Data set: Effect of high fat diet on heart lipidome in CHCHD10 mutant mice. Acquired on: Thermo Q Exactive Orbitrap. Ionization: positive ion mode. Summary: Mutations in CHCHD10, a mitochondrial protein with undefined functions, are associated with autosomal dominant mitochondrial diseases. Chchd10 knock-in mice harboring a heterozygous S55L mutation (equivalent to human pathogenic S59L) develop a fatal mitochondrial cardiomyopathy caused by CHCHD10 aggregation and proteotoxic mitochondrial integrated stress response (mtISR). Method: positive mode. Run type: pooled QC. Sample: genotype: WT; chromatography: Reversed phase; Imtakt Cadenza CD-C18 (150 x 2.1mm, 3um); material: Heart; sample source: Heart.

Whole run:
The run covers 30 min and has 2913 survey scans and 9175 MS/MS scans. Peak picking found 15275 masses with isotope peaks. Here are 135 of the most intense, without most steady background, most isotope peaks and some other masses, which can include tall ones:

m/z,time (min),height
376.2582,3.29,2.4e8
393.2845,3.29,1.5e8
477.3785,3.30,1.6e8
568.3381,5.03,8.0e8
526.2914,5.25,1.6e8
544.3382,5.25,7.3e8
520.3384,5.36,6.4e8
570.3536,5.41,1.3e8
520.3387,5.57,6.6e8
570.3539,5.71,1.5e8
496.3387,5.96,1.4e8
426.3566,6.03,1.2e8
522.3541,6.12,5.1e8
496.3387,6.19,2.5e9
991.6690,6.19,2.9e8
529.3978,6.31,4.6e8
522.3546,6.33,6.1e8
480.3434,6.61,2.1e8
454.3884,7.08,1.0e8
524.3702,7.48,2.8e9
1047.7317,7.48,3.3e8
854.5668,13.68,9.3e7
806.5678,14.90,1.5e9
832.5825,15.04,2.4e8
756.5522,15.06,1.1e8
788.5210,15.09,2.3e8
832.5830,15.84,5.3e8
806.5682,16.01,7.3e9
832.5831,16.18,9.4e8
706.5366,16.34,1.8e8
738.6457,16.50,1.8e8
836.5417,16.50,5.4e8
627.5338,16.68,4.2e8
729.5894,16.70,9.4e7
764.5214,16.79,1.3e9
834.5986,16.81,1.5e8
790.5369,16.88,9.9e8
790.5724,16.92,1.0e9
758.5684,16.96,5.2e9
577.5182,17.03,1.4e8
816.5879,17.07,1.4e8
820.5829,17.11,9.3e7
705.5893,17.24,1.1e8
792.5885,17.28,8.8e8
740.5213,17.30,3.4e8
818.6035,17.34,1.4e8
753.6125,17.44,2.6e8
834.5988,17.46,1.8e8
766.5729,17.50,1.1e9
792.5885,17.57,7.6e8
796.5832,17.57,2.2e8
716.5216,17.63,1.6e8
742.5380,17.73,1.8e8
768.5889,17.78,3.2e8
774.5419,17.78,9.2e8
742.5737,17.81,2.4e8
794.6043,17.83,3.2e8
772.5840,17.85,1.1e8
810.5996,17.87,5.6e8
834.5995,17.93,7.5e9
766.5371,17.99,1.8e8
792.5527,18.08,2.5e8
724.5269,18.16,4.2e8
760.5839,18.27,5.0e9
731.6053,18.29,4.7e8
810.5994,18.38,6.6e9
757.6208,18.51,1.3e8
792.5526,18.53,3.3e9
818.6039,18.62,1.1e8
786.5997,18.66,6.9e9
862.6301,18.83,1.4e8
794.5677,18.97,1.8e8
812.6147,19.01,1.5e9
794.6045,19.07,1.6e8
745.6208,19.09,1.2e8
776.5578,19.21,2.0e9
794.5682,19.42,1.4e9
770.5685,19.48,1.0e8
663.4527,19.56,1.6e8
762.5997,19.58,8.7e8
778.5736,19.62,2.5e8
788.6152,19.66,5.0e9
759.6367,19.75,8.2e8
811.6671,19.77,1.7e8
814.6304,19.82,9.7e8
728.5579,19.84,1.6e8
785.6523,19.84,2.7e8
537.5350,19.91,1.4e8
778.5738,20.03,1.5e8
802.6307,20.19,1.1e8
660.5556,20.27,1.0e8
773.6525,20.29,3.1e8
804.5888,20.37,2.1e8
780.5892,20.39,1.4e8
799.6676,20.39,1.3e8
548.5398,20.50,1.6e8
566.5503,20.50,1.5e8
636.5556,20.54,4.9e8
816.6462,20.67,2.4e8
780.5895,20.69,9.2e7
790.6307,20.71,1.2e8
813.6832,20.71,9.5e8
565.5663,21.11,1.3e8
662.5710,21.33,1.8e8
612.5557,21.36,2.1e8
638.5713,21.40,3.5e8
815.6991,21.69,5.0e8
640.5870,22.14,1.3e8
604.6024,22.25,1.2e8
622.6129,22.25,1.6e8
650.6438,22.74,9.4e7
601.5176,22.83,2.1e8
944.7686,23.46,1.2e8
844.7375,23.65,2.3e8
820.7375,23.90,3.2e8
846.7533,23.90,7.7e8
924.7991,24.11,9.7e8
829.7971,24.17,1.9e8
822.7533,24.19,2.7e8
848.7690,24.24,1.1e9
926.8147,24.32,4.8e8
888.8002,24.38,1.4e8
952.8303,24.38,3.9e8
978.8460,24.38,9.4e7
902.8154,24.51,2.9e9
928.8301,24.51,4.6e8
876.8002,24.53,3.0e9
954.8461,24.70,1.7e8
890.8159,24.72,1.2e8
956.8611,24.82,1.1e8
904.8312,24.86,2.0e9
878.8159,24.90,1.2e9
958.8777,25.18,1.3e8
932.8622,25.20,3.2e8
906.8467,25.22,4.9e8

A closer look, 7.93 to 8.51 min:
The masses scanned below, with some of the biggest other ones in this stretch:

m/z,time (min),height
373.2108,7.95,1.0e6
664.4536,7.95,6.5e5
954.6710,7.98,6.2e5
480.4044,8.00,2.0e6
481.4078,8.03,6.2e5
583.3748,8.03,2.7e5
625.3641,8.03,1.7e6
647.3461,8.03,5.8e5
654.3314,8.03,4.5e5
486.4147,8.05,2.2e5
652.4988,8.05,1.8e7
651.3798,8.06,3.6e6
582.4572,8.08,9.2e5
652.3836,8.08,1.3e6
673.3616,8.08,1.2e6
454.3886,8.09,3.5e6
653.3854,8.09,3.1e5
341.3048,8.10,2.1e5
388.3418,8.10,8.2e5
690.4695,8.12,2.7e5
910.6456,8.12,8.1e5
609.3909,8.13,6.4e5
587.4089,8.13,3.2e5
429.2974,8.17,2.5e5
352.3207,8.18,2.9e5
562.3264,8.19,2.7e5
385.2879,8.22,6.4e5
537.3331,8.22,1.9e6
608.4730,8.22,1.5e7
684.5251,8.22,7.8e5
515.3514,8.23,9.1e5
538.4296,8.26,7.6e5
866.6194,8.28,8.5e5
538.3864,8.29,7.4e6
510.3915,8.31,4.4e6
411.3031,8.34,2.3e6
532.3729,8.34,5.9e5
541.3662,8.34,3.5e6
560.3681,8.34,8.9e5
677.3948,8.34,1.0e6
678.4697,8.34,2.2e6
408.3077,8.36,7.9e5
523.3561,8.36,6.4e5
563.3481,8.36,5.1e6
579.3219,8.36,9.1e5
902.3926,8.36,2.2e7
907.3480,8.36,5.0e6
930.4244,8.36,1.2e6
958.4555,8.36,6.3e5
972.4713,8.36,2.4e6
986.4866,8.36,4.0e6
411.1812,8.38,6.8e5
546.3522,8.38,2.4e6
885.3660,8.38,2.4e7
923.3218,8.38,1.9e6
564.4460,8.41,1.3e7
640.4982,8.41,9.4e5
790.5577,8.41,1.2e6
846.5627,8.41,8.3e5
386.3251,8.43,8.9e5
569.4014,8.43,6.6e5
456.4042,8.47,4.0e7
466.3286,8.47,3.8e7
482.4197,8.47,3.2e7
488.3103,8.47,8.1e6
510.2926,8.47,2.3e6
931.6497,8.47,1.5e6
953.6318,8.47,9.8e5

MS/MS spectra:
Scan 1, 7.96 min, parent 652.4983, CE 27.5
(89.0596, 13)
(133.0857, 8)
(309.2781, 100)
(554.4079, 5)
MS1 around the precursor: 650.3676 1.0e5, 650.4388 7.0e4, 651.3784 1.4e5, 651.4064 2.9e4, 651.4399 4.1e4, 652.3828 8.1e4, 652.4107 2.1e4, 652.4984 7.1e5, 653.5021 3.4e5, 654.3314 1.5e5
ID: [M+NH4]+ of C34H66O10; a weak lead is CCCCCCCCC=CCCCCCCCC(=O)OCCOCCOCCOCCOCCOCCOCCOCCO or something close to it. Likely class: Fatty Acyls.
Peak assignments: 309.2781 = C20H37O2+

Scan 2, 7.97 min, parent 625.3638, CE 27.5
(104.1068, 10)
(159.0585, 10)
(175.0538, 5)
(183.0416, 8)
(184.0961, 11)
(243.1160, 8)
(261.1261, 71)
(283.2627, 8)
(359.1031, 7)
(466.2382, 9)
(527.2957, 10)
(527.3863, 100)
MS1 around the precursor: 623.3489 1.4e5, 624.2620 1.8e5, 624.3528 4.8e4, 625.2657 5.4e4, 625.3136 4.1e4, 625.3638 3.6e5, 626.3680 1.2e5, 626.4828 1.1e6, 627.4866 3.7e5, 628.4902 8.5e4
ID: Losses from the precursor: H3PO4 to 527.3863. Low-mass fragments fit 104.1068 C5H14NO+. No formula scored well. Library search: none.

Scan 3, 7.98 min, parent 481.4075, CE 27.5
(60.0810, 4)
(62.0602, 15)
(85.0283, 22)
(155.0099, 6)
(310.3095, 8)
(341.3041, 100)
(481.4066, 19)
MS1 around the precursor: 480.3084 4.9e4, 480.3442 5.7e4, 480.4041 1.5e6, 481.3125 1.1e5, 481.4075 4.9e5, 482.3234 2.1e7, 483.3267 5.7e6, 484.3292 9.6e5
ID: The ion is C29H54NO4+. What was isolated is the M+1 isotope of that ion.

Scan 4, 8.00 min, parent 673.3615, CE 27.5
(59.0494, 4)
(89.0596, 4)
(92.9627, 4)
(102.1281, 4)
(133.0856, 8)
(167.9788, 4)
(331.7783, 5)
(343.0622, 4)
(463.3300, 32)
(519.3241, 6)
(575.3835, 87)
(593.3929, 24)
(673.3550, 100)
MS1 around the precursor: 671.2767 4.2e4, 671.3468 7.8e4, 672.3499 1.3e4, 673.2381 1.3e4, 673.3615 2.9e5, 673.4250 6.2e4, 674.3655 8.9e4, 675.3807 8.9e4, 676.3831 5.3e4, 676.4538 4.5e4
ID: Losses from the precursor: H3PO4 to 575.3835. Low-mass fragments fit 133.0856 C6H13O3+. No formula scored well. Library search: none.

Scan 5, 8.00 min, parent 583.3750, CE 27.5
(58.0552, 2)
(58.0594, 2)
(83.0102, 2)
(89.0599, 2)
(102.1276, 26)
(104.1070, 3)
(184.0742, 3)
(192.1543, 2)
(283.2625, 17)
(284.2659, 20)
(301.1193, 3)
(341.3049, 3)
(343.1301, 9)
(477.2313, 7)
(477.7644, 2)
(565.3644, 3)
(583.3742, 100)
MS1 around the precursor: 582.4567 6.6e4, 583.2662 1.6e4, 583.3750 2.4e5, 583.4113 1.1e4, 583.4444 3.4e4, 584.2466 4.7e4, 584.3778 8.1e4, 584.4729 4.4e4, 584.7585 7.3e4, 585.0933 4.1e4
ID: Low-mass fragments fit 104.1070 C5H14NO+, 102.1276 C6H16N+, 89.0599 C4H9O2+. No formula scored well. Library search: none.

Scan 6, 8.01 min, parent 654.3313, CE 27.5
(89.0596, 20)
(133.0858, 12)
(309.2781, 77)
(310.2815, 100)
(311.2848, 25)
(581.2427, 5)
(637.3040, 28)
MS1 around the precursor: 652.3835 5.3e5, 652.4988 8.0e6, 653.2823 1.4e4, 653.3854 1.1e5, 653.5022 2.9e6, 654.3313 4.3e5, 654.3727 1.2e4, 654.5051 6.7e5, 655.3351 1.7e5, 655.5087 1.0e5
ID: Ion formula probably C33H54NO8P2+. This spectrum alone may not be enough to confirm it. The spectrum may be mixed.
Ranked candidates for C33H50O8P2 [M+NH4]+: CC(C)(C)c1ccc(OP2(=O)OCC3(CO2)COP(=O)(Oc2ccc(C(C)(C)C)cc2C(C)(C)C)OC3)c(C(C)(C)C)c1: 25% | something else: 75%
Peak assignments: 637.3040 = C33H51O8P2+ (loss of NH3) | 581.2427 = C29H43O8P2+ (loss of C4H11N) | 309.2781 = C20H37O2+

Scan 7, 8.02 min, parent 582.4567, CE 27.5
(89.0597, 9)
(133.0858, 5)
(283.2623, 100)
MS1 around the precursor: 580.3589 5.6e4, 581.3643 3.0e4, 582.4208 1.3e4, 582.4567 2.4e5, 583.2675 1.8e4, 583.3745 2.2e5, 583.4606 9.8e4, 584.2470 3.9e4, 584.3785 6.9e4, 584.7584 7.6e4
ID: The ion is C30H64NO9+.
Peak assignments: 283.2623 = C18H35O2+ | 133.0858 = C6H13O3+ | 89.0597 = C4H9O2+

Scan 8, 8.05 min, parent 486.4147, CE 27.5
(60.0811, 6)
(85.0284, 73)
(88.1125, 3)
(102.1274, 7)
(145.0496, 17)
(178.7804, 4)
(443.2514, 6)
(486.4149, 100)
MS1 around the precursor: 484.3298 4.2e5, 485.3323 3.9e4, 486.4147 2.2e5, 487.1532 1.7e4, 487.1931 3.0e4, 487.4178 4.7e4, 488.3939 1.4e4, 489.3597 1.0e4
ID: [M+H]+ of CAR 21:0;O, C28H55NO5 (rule-based lipid annotation).
Peak assignments: 486.4149 = precursor | 145.0496 = C6H9O4+ | 102.1274 = C6H16N+ | 88.1125 = C5H14N+ | 85.0284 = C4H5O2+ | 60.0811 = C3H10N+

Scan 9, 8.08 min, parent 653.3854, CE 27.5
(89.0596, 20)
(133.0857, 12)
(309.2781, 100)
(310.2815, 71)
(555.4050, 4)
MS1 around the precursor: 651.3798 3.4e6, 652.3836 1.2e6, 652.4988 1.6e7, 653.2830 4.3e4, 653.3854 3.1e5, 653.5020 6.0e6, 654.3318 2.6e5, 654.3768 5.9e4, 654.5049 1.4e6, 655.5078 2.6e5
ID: Low-mass fragments fit 133.0857 C6H13O3+, 89.0596 C4H9O2+. No formula scored well. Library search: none. The spectrum may be mixed.

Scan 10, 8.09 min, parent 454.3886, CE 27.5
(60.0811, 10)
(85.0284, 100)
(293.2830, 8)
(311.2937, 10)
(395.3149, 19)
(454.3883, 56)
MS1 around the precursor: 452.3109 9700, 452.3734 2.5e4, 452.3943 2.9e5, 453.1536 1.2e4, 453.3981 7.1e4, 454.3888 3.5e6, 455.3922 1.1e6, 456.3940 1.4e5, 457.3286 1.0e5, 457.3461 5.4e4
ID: Lipid: CAR 20:1 (C27H51NO4, [M+H]+).
Peak assignments: 454.3883 = precursor | 395.3149 = C24H43O4+ (loss of C3H9N) | 311.2937 = C20H39O2+ | 293.2830 = C20H37O+ | 85.0284 = C4H5O2+ | 60.0811 = C3H10N+

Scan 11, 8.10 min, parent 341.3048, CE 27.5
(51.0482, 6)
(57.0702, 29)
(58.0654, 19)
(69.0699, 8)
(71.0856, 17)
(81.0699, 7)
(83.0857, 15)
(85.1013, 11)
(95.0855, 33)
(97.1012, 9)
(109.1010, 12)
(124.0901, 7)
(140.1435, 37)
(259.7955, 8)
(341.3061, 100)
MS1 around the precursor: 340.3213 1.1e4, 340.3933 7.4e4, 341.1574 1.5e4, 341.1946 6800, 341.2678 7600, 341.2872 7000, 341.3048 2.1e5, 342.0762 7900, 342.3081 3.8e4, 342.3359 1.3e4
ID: Ion formula probably C21H41O3+.
Peak assignments: 341.3061 = precursor | 109.1010 = C8H13+ | 97.1012 = C7H13+ | 95.0855 = C7H11+ | 85.1013 = C6H13+ | 83.0857 = C6H11+ | 81.0699 = C6H9+ | 71.0856 = C5H11+ | 69.0699 = C5H9+ | 57.0702 = C4H9+

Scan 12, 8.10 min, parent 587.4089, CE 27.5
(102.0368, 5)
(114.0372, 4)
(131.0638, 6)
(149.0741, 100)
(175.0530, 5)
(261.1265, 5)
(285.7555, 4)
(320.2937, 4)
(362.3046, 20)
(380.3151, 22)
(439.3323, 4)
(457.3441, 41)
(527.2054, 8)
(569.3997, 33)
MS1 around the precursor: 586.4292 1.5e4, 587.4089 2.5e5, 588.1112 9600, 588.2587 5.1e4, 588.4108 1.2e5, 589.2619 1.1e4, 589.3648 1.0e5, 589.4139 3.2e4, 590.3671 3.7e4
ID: Losses from the precursor: H2O to 569.3997. Tentative formulas, best first: C31H59N2O6S+, score 0.13. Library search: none.

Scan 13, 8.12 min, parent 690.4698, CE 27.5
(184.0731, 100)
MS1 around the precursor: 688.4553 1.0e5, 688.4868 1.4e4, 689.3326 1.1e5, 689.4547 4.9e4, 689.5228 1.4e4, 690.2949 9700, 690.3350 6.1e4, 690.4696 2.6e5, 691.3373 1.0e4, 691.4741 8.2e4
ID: A weak lead: PS 30:0, C36H70NO10P, [M+H-H2O]+.

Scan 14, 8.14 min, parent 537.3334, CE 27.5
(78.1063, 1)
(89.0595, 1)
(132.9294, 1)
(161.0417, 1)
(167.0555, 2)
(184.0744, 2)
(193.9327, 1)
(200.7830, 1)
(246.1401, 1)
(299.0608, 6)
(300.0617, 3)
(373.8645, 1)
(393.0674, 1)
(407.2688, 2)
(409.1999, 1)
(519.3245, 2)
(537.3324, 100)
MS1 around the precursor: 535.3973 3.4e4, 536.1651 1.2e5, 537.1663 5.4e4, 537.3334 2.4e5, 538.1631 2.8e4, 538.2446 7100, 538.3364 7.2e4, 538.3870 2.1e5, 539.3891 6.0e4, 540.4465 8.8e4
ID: Losses from the precursor: H2O to 519.3245. Low-mass fragments fit 89.0595 C4H9O2+. No formula scored well. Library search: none.

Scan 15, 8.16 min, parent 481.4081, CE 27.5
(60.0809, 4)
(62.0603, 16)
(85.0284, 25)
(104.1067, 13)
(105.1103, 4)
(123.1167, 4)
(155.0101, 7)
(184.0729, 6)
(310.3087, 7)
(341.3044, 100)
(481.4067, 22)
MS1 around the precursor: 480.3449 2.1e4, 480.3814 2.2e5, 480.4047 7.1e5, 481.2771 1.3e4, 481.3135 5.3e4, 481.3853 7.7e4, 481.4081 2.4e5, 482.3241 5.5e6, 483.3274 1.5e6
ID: The ion is C29H54NO4+. What was isolated is the M+1 isotope of that ion.

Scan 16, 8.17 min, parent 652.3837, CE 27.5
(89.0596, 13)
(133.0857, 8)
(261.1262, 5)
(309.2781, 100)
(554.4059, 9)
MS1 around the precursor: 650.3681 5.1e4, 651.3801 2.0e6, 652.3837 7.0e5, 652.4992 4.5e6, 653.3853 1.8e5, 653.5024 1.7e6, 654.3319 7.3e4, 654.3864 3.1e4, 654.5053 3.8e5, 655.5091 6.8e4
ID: Low-mass fragments fit 133.0857 C6H13O3+, 89.0596 C4H9O2+. No formula scored well. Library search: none. The spectrum may be mixed.

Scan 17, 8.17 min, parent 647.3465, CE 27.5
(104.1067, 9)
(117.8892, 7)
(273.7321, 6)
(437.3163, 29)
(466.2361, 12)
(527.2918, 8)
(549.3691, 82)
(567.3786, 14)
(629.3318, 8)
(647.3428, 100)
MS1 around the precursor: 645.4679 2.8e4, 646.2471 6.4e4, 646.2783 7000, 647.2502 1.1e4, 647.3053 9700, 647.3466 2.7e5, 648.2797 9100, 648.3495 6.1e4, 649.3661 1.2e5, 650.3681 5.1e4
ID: Losses from the precursor: H3PO4 to 549.3691. Low-mass fragments fit 104.1067 C5H14NO+. No formula scored well. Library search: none.

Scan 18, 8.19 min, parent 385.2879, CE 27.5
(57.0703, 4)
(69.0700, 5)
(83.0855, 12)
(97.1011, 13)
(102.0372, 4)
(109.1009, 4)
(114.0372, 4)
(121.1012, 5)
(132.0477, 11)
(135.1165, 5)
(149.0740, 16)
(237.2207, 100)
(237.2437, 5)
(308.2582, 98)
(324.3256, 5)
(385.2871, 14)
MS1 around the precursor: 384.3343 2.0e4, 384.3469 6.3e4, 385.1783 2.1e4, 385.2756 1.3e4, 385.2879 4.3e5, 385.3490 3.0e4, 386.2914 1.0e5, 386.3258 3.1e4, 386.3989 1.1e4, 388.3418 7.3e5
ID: Ion formula probably C21H41N2O2S+. Another ion of the same compound would help confirm this.
Peak assignments: 385.2871 = precursor | 308.2582 = C19H34NO2+ (loss of C2H7NS) | 237.2207 = C16H29O+ | 149.0740 = C5H13N2OS+ | 135.1165 = C10H15+ | 132.0477 = C5H10NOS+ | 121.1012 = C9H13+ | 114.0372 = C5H8NS+ | 109.1009 = C8H13+ | 102.0372 = C4H8NS+ | 97.1011 = C7H13+ | 83.0855 = C6H11+ | 69.0700 = C5H9+ | 57.0703 = C4H9+

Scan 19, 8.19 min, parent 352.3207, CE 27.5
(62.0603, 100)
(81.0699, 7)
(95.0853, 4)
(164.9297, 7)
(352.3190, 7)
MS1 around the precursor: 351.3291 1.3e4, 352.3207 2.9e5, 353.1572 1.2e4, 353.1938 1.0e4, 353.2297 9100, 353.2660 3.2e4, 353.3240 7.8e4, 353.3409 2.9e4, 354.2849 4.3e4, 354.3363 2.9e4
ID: Level 3: NAE 20:2 | C22H41NO2 | [M+H]+.
Peak assignments: 352.3190 = precursor | 95.0853 = C7H11+ | 81.0699 = C6H9+ | 62.0603 = C2H8NO+

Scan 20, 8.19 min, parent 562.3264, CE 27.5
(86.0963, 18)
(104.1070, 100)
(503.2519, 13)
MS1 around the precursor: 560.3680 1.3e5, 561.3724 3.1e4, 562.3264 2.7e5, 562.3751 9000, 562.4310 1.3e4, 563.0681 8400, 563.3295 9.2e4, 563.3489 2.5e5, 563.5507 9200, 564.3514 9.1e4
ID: A weak lead: LPC 18:0, C26H54NO7P, [M+K]+.
Peak assignments: 503.2519 = C23H45KO7P+ (loss of C3H9N) | 104.1070 = C5H14NO+ | 86.0963 = C5H12N+

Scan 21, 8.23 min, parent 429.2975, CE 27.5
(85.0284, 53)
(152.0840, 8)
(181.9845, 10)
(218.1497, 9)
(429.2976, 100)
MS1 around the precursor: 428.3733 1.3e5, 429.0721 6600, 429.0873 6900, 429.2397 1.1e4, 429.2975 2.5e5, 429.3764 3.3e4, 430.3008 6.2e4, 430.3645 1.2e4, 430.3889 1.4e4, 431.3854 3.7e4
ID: Ion C22H46KO5+, likely [M+K]+ of C22H46O5; structure open. Another ion of the same compound would help confirm this.
Peak assignments: 429.2976 = precursor | 85.0284 = C4H5O2+

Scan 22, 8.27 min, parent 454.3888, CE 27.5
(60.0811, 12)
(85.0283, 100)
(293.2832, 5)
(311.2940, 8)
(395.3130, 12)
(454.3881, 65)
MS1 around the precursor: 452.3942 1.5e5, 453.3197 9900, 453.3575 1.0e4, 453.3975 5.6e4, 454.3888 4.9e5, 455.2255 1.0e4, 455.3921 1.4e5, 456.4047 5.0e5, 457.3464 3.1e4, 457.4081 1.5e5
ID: acylcarnitine; CAR 20:1; C27H51NO4; [M+H]+.
Peak assignments: 454.3881 = precursor | 311.2940 = C20H39O2+ | 293.2832 = C20H37O+ | 85.0283 = C4H5O2+ | 60.0811 = C3H10N+

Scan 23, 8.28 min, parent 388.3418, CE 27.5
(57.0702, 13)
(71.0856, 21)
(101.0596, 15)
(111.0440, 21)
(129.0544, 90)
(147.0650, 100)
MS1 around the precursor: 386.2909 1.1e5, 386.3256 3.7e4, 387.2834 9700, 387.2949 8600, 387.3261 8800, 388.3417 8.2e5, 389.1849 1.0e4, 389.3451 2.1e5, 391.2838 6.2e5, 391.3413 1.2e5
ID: The ion is C22H46NO4+. Likely class: Fatty Acyls.
Peak assignments: 147.0650 = C6H11O4+ | 129.0544 = C6H9O3+ | 111.0440 = C6H7O2+ | 101.0596 = C5H9O2+ | 71.0856 = C5H11+ | 57.0702 = C4H9+

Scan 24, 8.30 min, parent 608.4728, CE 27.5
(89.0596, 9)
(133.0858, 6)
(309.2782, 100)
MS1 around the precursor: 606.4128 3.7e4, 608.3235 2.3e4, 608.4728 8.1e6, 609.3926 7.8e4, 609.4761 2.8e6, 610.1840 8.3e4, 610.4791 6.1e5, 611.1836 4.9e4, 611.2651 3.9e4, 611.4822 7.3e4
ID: Ion C32H66NO9+, likely [M+NH4]+ of C32H62O9; structure open.
Ranked candidates for C32H62O9 [M+NH4]+: CCCCCCCCC=CCCCCCCCC(=O)OCCOCCOCCOCCOCCOCCOCCO (in silico): 21% | something else: 79%
Peak assignments: 309.2782 = C20H37O2+

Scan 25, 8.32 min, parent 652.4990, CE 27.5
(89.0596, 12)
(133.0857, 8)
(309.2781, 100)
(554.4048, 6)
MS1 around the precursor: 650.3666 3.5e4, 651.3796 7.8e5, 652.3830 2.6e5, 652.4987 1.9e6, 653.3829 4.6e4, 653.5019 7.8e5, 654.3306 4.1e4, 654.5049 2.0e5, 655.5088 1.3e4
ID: [M+NH4]+ of C34H66O10; a weak lead is CCCCCCCCC=CCCCCCCCC(=O)OCCOCCOCCOCCOCCOCCOCCOCCO or something close to it.
Peak assignments: 554.4048 = C31H56NO7+ | 309.2781 = C20H37O2+

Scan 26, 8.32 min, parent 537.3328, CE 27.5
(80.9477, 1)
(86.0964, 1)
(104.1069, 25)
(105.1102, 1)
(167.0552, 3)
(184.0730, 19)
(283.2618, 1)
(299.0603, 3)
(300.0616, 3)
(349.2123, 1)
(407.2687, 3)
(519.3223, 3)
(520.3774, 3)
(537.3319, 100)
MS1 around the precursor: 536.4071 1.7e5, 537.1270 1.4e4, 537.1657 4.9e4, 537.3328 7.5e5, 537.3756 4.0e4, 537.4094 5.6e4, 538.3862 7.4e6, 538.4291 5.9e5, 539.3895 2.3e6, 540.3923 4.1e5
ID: Losses from the precursor: H2O to 519.3223. Low-mass fragments fit 104.1069 C5H14NO+. No formula scored well. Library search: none.

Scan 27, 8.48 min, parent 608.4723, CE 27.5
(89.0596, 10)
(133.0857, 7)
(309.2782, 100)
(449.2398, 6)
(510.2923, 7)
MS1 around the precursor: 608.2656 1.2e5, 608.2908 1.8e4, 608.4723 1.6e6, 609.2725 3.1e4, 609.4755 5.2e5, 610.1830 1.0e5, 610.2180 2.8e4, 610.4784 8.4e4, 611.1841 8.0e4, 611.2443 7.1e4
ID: Ion C32H66NO9+, likely [M+NH4]+ of C32H62O9; structure open.
Ranked candidates for C32H62O9 [M+NH4]+: CCCCCCCCC=CCCCCCCCC(=O)OCCOCCOCCOCCOCCOCCOCCO (in silico): 21% | something else: 79%
Peak assignments: 309.2782 = C20H37O2+

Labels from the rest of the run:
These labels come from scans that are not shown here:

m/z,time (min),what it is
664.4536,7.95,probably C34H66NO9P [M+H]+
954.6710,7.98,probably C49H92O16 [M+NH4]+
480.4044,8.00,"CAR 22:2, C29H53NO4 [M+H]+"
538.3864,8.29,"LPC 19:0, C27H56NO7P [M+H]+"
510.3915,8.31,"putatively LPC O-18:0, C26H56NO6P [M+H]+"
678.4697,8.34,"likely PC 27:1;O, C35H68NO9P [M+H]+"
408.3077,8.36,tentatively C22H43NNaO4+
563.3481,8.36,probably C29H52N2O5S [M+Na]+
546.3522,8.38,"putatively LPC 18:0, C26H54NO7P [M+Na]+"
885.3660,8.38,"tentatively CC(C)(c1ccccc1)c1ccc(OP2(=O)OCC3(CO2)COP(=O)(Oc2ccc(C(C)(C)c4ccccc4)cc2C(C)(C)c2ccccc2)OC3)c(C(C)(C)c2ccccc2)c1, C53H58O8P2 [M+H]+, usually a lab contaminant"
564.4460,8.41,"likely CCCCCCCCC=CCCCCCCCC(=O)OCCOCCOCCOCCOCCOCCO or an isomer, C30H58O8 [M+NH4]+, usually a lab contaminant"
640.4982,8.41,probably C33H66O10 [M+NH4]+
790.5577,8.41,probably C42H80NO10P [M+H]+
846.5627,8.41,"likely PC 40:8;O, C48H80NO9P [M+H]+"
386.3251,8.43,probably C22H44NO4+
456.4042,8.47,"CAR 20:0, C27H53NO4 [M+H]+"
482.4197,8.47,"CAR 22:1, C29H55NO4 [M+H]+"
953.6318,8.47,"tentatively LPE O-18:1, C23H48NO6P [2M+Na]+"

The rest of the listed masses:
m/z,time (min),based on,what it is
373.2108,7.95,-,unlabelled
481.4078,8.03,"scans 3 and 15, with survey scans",probably an isotope peak of 480.4044
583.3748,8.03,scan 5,unlabelled
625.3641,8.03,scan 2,unlabelled
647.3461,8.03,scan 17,unlabelled
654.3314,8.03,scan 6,tentatively C33H54NO8P2+ (the spectrum may be mixed)
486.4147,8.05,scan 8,"CAR 21:0;O, C28H55NO5 [M+H]+"
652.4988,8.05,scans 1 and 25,"tentatively CCCCCCCCC=CCCCCCCCC(=O)OCCOCCOCCOCCOCCOCCOCCOCCO or an isomer, C34H66O10 [M+NH4]+, usually a lab contaminant"
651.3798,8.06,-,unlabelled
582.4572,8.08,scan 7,C30H64NO9+
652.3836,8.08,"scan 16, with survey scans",probably an isotope peak of 651.3798
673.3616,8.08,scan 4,unlabelled
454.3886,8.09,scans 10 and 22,"CAR 20:1, C27H51NO4 [M+H]+"
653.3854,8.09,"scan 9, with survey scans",probably an isotope peak of 651.3798
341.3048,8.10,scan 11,tentatively C21H41O3+
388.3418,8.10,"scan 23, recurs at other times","C22H46NO4+ (perhaps background, or a peak's tail)"
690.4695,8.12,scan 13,"tentatively PS 30:0, C36H70NO10P [M+H-H2O]+"
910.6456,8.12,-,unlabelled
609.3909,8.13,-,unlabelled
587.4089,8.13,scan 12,unlabelled
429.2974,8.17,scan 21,probably C22H46O5 [M+K]+
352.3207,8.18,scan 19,"NAE 20:2, C22H41NO2 [M+H]+"
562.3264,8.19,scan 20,"tentatively LPC 18:0, C26H54NO7P [M+K]+"
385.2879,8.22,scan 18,tentatively C21H41N2O2S+
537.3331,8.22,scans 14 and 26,unlabelled
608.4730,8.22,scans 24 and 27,"probably C32H62O9 [M+NH4]+, in a PEG-type series, so probably a contaminant"
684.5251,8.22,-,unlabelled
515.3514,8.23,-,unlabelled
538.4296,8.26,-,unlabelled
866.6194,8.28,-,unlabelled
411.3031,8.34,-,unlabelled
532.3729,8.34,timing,probably [M+Na]+ of the molecule that gives 510.3915 (putatively LPC O-18:0)
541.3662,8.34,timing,probably [M+H]+ of the molecule that gives 563.3481 (C29H52N2O5S)
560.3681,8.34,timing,probably [M+Na]+ of the molecule that gives 538.3864 (LPC 19:0)
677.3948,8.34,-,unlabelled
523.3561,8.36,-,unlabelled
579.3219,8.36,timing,probably [M+K]+ of the molecule that gives 563.3481 (C29H52N2O5S)
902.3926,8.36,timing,"probably [M+NH4]+ of the molecule that gives 885.3660 (C53H58O8P2), usually a lab contaminant"
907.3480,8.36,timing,"probably [M+Na]+ of the molecule that gives 885.3660 (C53H58O8P2), usually a lab contaminant"
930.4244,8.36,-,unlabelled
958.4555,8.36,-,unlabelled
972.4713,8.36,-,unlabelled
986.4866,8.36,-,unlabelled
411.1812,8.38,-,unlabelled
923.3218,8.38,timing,"probably [M+K]+ of the molecule that gives 885.3660 (C53H58O8P2), usually a lab contaminant"
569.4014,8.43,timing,"probably [M+Na]+ of the molecule that gives 564.4460 (likely CCCCCCCCC=CCCCCCCCC(=O)OCCOCCOCCOCCOCCOCCO or an isomer), usually a lab contaminant"
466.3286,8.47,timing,probably [M+H]+ of the molecule that gives 953.6318 (tentatively LPE O-18:1)
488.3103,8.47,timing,probably [M+Na]+ of the molecule that gives 953.6318 (tentatively LPE O-18:1)
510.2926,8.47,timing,probably [M+2Na-H]+ of the molecule that gives 953.6318 (tentatively LPE O-18:1)
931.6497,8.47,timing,probably [2M+H]+ of the molecule that gives 953.6318 (tentatively LPE O-18:1)

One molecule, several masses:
- At 8.29 min, 2 masses probably come from one molecule, LPC 19:0 (C27H56NO7P): 538.3864 [M+H]+ and 560.3681 [M+Na]+.
- At 8.31 min, 2 masses probably come from one molecule, putatively LPC O-18:0 (C26H56NO6P): 510.3915 [M+H]+ and 532.3729 [M+Na]+.
- At 8.36 min, 3 masses probably come from one molecule, C29H52N2O5S: 563.3481 [M+Na]+, 541.3662 [M+H]+ and 579.3219 [M+K]+.
- At 8.38 min, 4 masses probably come from one molecule, tentatively CC(C)(c1ccccc1)c1ccc(OP2(=O)OCC3(CO2)COP(=O)(Oc2ccc(C(C)(C)c4ccccc4)cc2C(C)(C)c2ccccc2)OC3)c(C(C)(C)c2ccccc2)c1 (C53H58O8P2), usually a lab contaminant: 885.3660 [M+H]+, 907.3480 [M+Na]+, 902.3926 [M+NH4]+ and 923.3218 [M+K]+.
- At 8.41 min, 2 masses probably come from one molecule, likely CCCCCCCCC=CCCCCCCCC(=O)OCCOCCOCCOCCOCCOCCO or an isomer (C30H58O8), usually a lab contaminant: 564.4460 [M+NH4]+ and 569.4014 [M+Na]+.
- At 8.47 min, 5 masses probably come from one molecule, tentatively LPE O-18:1 (C23H48NO6P): 953.6318 [2M+Na]+, 466.3286 [M+H]+, 488.3103 [M+Na]+, 510.2926 [M+2Na-H]+ and 931.6497 [2M+H]+.